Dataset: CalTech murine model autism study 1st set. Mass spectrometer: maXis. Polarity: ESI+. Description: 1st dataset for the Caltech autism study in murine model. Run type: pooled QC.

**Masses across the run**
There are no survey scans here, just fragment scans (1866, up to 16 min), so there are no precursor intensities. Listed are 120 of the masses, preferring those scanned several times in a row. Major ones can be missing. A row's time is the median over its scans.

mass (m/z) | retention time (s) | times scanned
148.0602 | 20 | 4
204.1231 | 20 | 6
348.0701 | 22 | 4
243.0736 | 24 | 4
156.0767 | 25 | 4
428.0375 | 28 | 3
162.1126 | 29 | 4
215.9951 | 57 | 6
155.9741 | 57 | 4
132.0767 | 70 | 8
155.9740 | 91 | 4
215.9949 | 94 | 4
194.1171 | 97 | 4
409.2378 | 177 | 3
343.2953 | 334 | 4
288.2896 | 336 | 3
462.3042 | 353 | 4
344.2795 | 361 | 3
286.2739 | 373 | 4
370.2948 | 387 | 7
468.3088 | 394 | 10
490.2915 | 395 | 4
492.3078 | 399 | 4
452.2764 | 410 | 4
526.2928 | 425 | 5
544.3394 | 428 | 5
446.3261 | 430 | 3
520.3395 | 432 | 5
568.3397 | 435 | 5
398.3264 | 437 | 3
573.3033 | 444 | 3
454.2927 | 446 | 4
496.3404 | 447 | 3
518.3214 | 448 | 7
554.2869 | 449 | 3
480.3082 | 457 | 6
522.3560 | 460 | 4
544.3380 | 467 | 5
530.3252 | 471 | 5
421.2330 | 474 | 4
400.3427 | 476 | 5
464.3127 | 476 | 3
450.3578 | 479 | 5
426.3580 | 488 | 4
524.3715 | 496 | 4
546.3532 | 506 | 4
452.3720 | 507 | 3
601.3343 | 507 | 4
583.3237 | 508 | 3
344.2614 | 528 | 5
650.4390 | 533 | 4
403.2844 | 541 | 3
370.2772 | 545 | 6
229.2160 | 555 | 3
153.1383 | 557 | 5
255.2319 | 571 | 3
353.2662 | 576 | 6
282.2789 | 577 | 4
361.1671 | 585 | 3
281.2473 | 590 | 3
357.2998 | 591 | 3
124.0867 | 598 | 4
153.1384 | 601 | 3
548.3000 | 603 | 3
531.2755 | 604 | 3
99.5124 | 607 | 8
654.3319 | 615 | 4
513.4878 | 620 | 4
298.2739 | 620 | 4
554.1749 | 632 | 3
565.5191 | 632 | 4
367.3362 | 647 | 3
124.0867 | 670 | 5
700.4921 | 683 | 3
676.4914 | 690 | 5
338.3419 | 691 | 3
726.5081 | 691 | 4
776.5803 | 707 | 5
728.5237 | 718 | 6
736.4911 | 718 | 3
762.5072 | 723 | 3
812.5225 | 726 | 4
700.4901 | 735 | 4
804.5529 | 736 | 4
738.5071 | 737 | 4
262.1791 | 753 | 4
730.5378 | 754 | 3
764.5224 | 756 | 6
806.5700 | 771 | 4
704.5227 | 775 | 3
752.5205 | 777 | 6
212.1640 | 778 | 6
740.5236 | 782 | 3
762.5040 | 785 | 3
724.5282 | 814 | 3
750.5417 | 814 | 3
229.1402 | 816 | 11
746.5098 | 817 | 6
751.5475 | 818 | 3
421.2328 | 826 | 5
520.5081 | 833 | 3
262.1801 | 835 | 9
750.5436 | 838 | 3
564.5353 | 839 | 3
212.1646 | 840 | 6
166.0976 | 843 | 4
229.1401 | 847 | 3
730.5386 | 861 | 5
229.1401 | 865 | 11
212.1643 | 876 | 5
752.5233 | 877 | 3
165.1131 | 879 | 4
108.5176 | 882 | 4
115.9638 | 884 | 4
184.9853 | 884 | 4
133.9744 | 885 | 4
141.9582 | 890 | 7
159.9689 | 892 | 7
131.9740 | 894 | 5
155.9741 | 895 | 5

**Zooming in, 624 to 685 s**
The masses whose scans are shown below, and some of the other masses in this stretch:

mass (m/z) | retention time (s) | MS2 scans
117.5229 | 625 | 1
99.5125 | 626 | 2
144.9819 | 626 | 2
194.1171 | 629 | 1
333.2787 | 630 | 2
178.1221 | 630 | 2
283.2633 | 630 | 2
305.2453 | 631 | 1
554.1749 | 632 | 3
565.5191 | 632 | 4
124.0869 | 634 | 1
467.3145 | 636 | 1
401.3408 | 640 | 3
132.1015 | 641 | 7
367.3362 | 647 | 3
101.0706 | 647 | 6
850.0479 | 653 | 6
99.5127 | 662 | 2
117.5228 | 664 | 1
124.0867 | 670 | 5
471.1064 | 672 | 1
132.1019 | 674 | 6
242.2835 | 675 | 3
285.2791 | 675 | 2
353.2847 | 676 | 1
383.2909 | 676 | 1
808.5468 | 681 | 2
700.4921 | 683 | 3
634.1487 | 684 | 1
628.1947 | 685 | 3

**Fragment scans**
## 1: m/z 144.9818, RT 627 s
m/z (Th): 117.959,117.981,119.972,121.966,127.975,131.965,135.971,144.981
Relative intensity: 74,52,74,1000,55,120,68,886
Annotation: Reads as inorganic or metal-containing ion.

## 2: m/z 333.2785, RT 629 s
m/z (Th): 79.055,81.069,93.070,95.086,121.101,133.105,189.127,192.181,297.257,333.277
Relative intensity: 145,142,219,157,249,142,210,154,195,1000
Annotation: Ion formula C22H37O2+; adduct and structure open.

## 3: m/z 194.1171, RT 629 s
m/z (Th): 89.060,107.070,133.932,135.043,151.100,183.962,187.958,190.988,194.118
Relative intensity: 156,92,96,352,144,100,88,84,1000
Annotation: Likely formula C11H15NO2 ([M+H]+, ion C11H16NO2+).
Structure candidates for C11H15NO2 [M+H]+, most likely first:
- 0.14 1,3-Benzodioxolylbutanamine, CCC(N)Cc1ccc2c(c1)OCO2
- 0.03 N-(1,3-benzodioxol-5-ylmethyl)propan-2-amine, CC(C)NCc1ccc2c(c1)OCO2
- 0.03 CC(N)CCc1ccc2cc1OCO2
- 0.80 none of these
Fragment ions:
- 135.043 = C8H7O2+ loss of C3H9N
- 151.100 = C9H13NO+•
- 194.118 = C11H16NO2+ precursor

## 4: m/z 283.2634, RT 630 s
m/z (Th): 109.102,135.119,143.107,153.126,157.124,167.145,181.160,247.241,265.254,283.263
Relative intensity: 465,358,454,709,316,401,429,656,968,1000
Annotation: Ion formula C18H35O2+; adduct and structure open. This scan alone may not settle the call.

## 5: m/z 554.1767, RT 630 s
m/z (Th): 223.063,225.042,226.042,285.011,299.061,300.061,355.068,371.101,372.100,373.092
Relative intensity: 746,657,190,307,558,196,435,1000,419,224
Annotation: Reads as siloxane background ion.

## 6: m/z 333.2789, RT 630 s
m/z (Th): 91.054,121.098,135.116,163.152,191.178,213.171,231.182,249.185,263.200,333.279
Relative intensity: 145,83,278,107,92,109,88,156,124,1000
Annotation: Ion formula C22H37O2+; adduct and structure open.

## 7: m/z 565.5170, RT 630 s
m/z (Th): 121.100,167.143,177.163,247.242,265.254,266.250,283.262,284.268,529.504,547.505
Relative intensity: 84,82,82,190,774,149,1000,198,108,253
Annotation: Ion formula C36H69O4+; adduct and structure open.
Fragment ions:
- 121.100 = C9H13+
- 167.143 = C11H19O+
- 177.163 = C13H21+
- 247.242 = C18H31+
- 265.254 = C18H33O+
- 283.262 = C18H35O2+
- 547.505 = C36H67O3+ loss of H2O

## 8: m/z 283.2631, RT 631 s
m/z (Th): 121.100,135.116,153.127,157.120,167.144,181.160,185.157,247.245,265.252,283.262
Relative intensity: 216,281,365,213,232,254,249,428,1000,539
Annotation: Ion formula C18H35O2+; adduct and structure open. Likely class: Fatty Acyls.
Fragment ions:
- 121.100 = C9H13+
- 135.116 = C10H15+
- 153.127 = C10H17O+ loss of C8H18O
- 265.252 = C18H33O+ loss of H2O
- 283.262 = C18H35O2+ precursor

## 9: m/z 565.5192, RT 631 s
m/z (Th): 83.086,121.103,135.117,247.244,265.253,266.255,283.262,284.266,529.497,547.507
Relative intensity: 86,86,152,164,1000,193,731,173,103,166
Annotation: Ion formula C36H69O4+; adduct and structure open. Likely class: Fatty Acyls.
Fragment ions:
- 83.086 = C6H11+
- 135.117 = C10H15+
- 265.253 = C18H33O+
- 283.262 = C18H35O2+
- 529.497 = C36H65O2+ loss of 2 H2O
- 547.507 = C36H67O3+ loss of H2O

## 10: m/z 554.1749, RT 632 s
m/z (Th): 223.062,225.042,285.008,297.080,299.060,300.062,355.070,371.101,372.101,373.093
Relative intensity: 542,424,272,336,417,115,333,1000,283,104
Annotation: Reads as siloxane background ion.

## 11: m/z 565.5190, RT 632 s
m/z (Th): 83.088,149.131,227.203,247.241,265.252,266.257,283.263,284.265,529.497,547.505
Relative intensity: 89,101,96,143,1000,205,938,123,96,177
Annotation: Ion formula C36H69O4+; adduct and structure open. Likely class: Fatty Acyls.
Fragment ions:
- 247.241 = C18H31+
- 265.252 = C18H33O+
- 283.263 = C18H35O2+
- 529.497 = C36H65O2+ loss of 2 H2O
- 547.505 = C36H67O3+ loss of H2O

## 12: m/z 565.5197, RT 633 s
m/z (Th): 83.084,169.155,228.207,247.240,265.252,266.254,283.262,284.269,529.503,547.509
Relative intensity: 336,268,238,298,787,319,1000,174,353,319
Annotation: Ion formula C36H69O4+; adduct and structure open.

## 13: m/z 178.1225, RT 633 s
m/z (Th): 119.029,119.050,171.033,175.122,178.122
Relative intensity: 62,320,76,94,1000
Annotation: Ion formula C11H16NO+; adduct and structure open.
Fragment ions:
- 119.050 = C8H7O+ loss of C3H9N
- 178.122 = C11H16NO+ precursor

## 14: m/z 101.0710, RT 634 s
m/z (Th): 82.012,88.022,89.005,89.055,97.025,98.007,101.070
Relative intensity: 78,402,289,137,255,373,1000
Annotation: Likely formula C4H8N2O ([M+H]+, ion C4H9N2O+).

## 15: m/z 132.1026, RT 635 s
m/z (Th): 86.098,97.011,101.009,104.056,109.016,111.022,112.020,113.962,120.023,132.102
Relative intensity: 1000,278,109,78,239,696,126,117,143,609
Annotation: Tentative composition C6H14NO2+. This scan alone may not settle the call.

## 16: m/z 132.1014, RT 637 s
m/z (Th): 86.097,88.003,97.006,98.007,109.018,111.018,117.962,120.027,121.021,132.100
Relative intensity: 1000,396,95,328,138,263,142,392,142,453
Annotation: Likely formula C6H13NO2 ([M+H]+, ion C6H14NO2+). Some main peaks are unassigned, so the spectrum may be mixed.

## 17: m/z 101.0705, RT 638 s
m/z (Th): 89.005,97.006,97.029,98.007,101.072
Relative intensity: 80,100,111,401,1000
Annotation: Tentative composition C4H9N2O+. This scan alone may not settle the call.

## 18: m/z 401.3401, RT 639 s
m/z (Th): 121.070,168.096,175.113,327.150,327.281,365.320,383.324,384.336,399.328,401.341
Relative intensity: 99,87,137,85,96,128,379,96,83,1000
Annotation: Ion formula C27H45O2+; adduct and structure open.

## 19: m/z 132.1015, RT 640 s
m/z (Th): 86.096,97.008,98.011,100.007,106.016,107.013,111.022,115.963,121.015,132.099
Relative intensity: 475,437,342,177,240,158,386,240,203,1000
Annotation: Losses from the precursor: CH2O2 to 86.096.

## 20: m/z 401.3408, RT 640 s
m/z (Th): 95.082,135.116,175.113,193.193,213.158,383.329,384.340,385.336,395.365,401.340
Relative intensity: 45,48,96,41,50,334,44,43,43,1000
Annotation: Ion formula C27H45O2+; adduct and structure open. Likely class: Steroids and steroid derivatives.
Structure candidates for C27H44O2 [M+H]+, most likely first:
- 0.10 7-Dehydrocholesterol 5,6-oxide, CC(C)CCCC(C)C1CCC2C3=CC4OC45CC(O)CCC5(C)C3CCC21C
- 0.07 cholesta-5,7-dien-3beta,25-diol, CC(CCCC(C)(C)O)C1CCC2C3=CC=C4CC(O)CCC4(C)C3CCC21C
- 0.06 Calcidiol, C=C1CCC(O)CC1=CC=C1CCCC2(C)C1CCC2C(C)CCCC(C)(C)O
- 0.77 none of these
Fragment ions:
- 135.116 = C10H15+
- 175.113 = C12H15O+
- 383.329 = C27H43O+ loss of H2O
- 384.340 = C27H44O+•
- 401.340 = C27H45O2+ precursor

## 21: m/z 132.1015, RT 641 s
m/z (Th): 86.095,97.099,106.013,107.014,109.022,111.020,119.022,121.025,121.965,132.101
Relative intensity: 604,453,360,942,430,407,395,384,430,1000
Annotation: Ion formula C6H14NO2+; adduct and structure open. Some main peaks are unassigned, so the spectrum may be mixed.

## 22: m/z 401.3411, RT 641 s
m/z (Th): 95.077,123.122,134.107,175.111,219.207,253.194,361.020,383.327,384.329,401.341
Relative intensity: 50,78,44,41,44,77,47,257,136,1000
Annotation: Ion formula C27H45O2+; adduct and structure open.

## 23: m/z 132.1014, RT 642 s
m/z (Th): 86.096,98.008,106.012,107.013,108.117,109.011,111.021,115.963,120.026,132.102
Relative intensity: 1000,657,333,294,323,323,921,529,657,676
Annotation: Likely formula C6H13NO2 ([M+H]+, ion C6H14NO2+). Some main peaks are unassigned, so the spectrum may be mixed.

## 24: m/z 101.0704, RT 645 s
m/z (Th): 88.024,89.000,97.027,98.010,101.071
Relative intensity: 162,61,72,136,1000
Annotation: Likely formula C4H8N2O ([M+H]+, ion C4H9N2O+).

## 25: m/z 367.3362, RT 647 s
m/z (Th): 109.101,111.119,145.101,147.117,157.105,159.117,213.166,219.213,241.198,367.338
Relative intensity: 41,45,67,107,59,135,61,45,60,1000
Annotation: Tentative composition C27H43+.

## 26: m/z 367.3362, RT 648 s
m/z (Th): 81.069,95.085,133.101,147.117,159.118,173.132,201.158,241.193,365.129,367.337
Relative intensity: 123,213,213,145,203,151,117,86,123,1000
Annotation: Ion formula C27H43+; adduct and structure open.

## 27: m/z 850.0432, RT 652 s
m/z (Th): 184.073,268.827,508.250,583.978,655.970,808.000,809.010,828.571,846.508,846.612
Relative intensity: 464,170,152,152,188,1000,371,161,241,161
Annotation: Losses from the precursor: C3H6 to 808.000.

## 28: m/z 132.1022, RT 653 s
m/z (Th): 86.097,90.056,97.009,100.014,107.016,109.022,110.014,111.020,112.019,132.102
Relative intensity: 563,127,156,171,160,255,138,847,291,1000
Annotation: Ion formula C6H14NO2+; adduct and structure open. Some main peaks are unassigned, so the spectrum may be mixed.

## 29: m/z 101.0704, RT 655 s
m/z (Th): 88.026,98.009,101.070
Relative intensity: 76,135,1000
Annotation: Tentative composition C4H9N2O+. This scan alone may not settle the call.

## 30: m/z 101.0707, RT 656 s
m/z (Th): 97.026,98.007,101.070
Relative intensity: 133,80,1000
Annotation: Tentative composition C4H9N2O+. This scan alone may not settle the call.

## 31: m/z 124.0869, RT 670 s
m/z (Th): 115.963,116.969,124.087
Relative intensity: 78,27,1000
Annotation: Ion formula C6H10N3+; adduct and structure open. This scan alone may not settle the call.

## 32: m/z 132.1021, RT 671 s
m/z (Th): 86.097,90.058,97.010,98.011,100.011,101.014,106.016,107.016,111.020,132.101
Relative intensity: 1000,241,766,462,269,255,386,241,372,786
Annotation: Likely formula C6H13NO2 ([M+H]+, ion C6H14NO2+). Some main peaks are unassigned, so the spectrum may be mixed.

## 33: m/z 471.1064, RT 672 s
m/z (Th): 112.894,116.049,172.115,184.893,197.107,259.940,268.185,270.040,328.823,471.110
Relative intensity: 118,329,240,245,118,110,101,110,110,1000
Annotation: Unknown.

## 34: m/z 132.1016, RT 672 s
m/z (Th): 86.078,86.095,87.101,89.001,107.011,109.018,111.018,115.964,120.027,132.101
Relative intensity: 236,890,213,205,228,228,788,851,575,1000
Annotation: Ion formula C6H14NO2+; adduct and structure open. This scan alone may not settle the call. Some main peaks are unassigned, so the spectrum may be mixed.

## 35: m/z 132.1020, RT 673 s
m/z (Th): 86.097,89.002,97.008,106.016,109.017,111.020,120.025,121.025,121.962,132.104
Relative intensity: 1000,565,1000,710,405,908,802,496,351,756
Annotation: Losses from the precursor: CH2O2 to 86.097.

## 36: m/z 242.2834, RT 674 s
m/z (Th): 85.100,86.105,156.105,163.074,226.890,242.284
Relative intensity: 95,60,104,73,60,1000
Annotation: Ion formula C16H36N+; adduct and structure open.

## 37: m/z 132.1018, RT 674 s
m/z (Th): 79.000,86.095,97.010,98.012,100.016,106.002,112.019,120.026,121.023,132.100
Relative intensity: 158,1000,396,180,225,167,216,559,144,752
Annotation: Losses from the precursor: CH2O2 to 86.095.

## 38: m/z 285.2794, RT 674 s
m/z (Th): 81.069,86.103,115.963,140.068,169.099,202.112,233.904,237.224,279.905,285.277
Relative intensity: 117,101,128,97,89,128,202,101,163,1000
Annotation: Tentative composition C18H37O2+. This scan alone may not settle the call.

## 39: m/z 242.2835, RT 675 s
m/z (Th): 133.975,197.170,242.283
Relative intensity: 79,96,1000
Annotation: Tentative composition C16H36N+. This scan alone may not settle the call.

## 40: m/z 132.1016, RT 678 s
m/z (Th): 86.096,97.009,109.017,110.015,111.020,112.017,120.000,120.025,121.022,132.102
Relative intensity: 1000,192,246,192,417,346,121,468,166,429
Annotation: [M+H]+ of C6H13NO2; a weak lead is Leucine, CC(C)CC(N)C(=O)O or something close to it. Some main peaks are unassigned, so the spectrum may be mixed.

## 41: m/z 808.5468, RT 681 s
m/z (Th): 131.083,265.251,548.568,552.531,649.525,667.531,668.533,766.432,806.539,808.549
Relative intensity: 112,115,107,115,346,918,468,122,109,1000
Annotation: Tentative composition C45H79NO9P+.

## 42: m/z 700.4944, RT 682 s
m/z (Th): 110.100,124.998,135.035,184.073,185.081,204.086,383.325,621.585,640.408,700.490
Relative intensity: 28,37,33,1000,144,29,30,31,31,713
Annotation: Lipid: PC 30:3 (C38H70NO8P, [M+H]+).
Fragment ions:
- 184.073 = C5H15NO4P+
- 185.081 = C9H13O4+
- 700.490 = C38H71NO8P+ precursor

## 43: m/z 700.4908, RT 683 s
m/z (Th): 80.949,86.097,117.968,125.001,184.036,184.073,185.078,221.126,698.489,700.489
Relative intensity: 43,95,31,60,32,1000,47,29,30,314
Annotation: Level 3: PC 30:3 | C38H70NO8P | [M+H]+.
Fragment ions:
- 86.097 = C5H12N+
- 125.001 = C2H6O4P+
- 184.073 = C5H15NO4P+
- 700.489 = C38H71NO8P+ precursor

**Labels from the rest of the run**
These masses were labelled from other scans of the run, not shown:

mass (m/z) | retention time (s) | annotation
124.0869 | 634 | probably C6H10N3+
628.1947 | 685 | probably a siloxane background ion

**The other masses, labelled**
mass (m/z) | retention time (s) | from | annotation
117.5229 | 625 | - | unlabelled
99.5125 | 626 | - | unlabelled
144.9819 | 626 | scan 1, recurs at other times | probably an inorganic or metal-containing ion (perhaps background, or a peak's tail)
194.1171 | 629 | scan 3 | probably C11H15NO2 [M+H]+
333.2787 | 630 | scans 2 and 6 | probably C22H37O2+
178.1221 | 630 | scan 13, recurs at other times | C11H16NO+ (perhaps background, or a peak's tail)
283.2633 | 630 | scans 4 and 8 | probably C18H35O2+
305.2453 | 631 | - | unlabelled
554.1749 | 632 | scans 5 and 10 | probably a siloxane background ion
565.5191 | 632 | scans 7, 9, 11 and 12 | C36H69O4+
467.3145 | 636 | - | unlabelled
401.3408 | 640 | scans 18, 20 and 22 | probably C27H45O2+
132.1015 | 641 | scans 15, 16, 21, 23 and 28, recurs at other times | probably C6H13NO2 [M+H]+ (the spectrum may be mixed) (perhaps background, or a peak's tail)
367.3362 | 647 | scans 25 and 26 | tentatively C27H43+
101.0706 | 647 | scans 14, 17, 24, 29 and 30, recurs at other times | probably C4H8N2O [M+H]+ (perhaps background, or a peak's tail)
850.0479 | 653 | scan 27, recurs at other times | unlabelled (perhaps background, or a peak's tail)
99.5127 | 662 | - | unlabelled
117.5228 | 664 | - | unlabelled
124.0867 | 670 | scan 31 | probably C6H10N3+
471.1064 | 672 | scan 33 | unlabelled
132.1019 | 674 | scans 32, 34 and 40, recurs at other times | tentatively Leucine or an isomer, C6H13NO2 [M+H]+ (the spectrum may be mixed) (perhaps background, or a peak's tail)
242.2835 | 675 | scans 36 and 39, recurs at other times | probably C16H36N+ (perhaps background, or a peak's tail)
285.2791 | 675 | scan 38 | tentatively C18H37O2+
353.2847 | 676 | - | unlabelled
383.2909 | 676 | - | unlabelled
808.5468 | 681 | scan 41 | tentatively C45H79NO9P+
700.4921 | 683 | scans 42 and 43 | PC 30:3, C38H70NO8P [M+H]+
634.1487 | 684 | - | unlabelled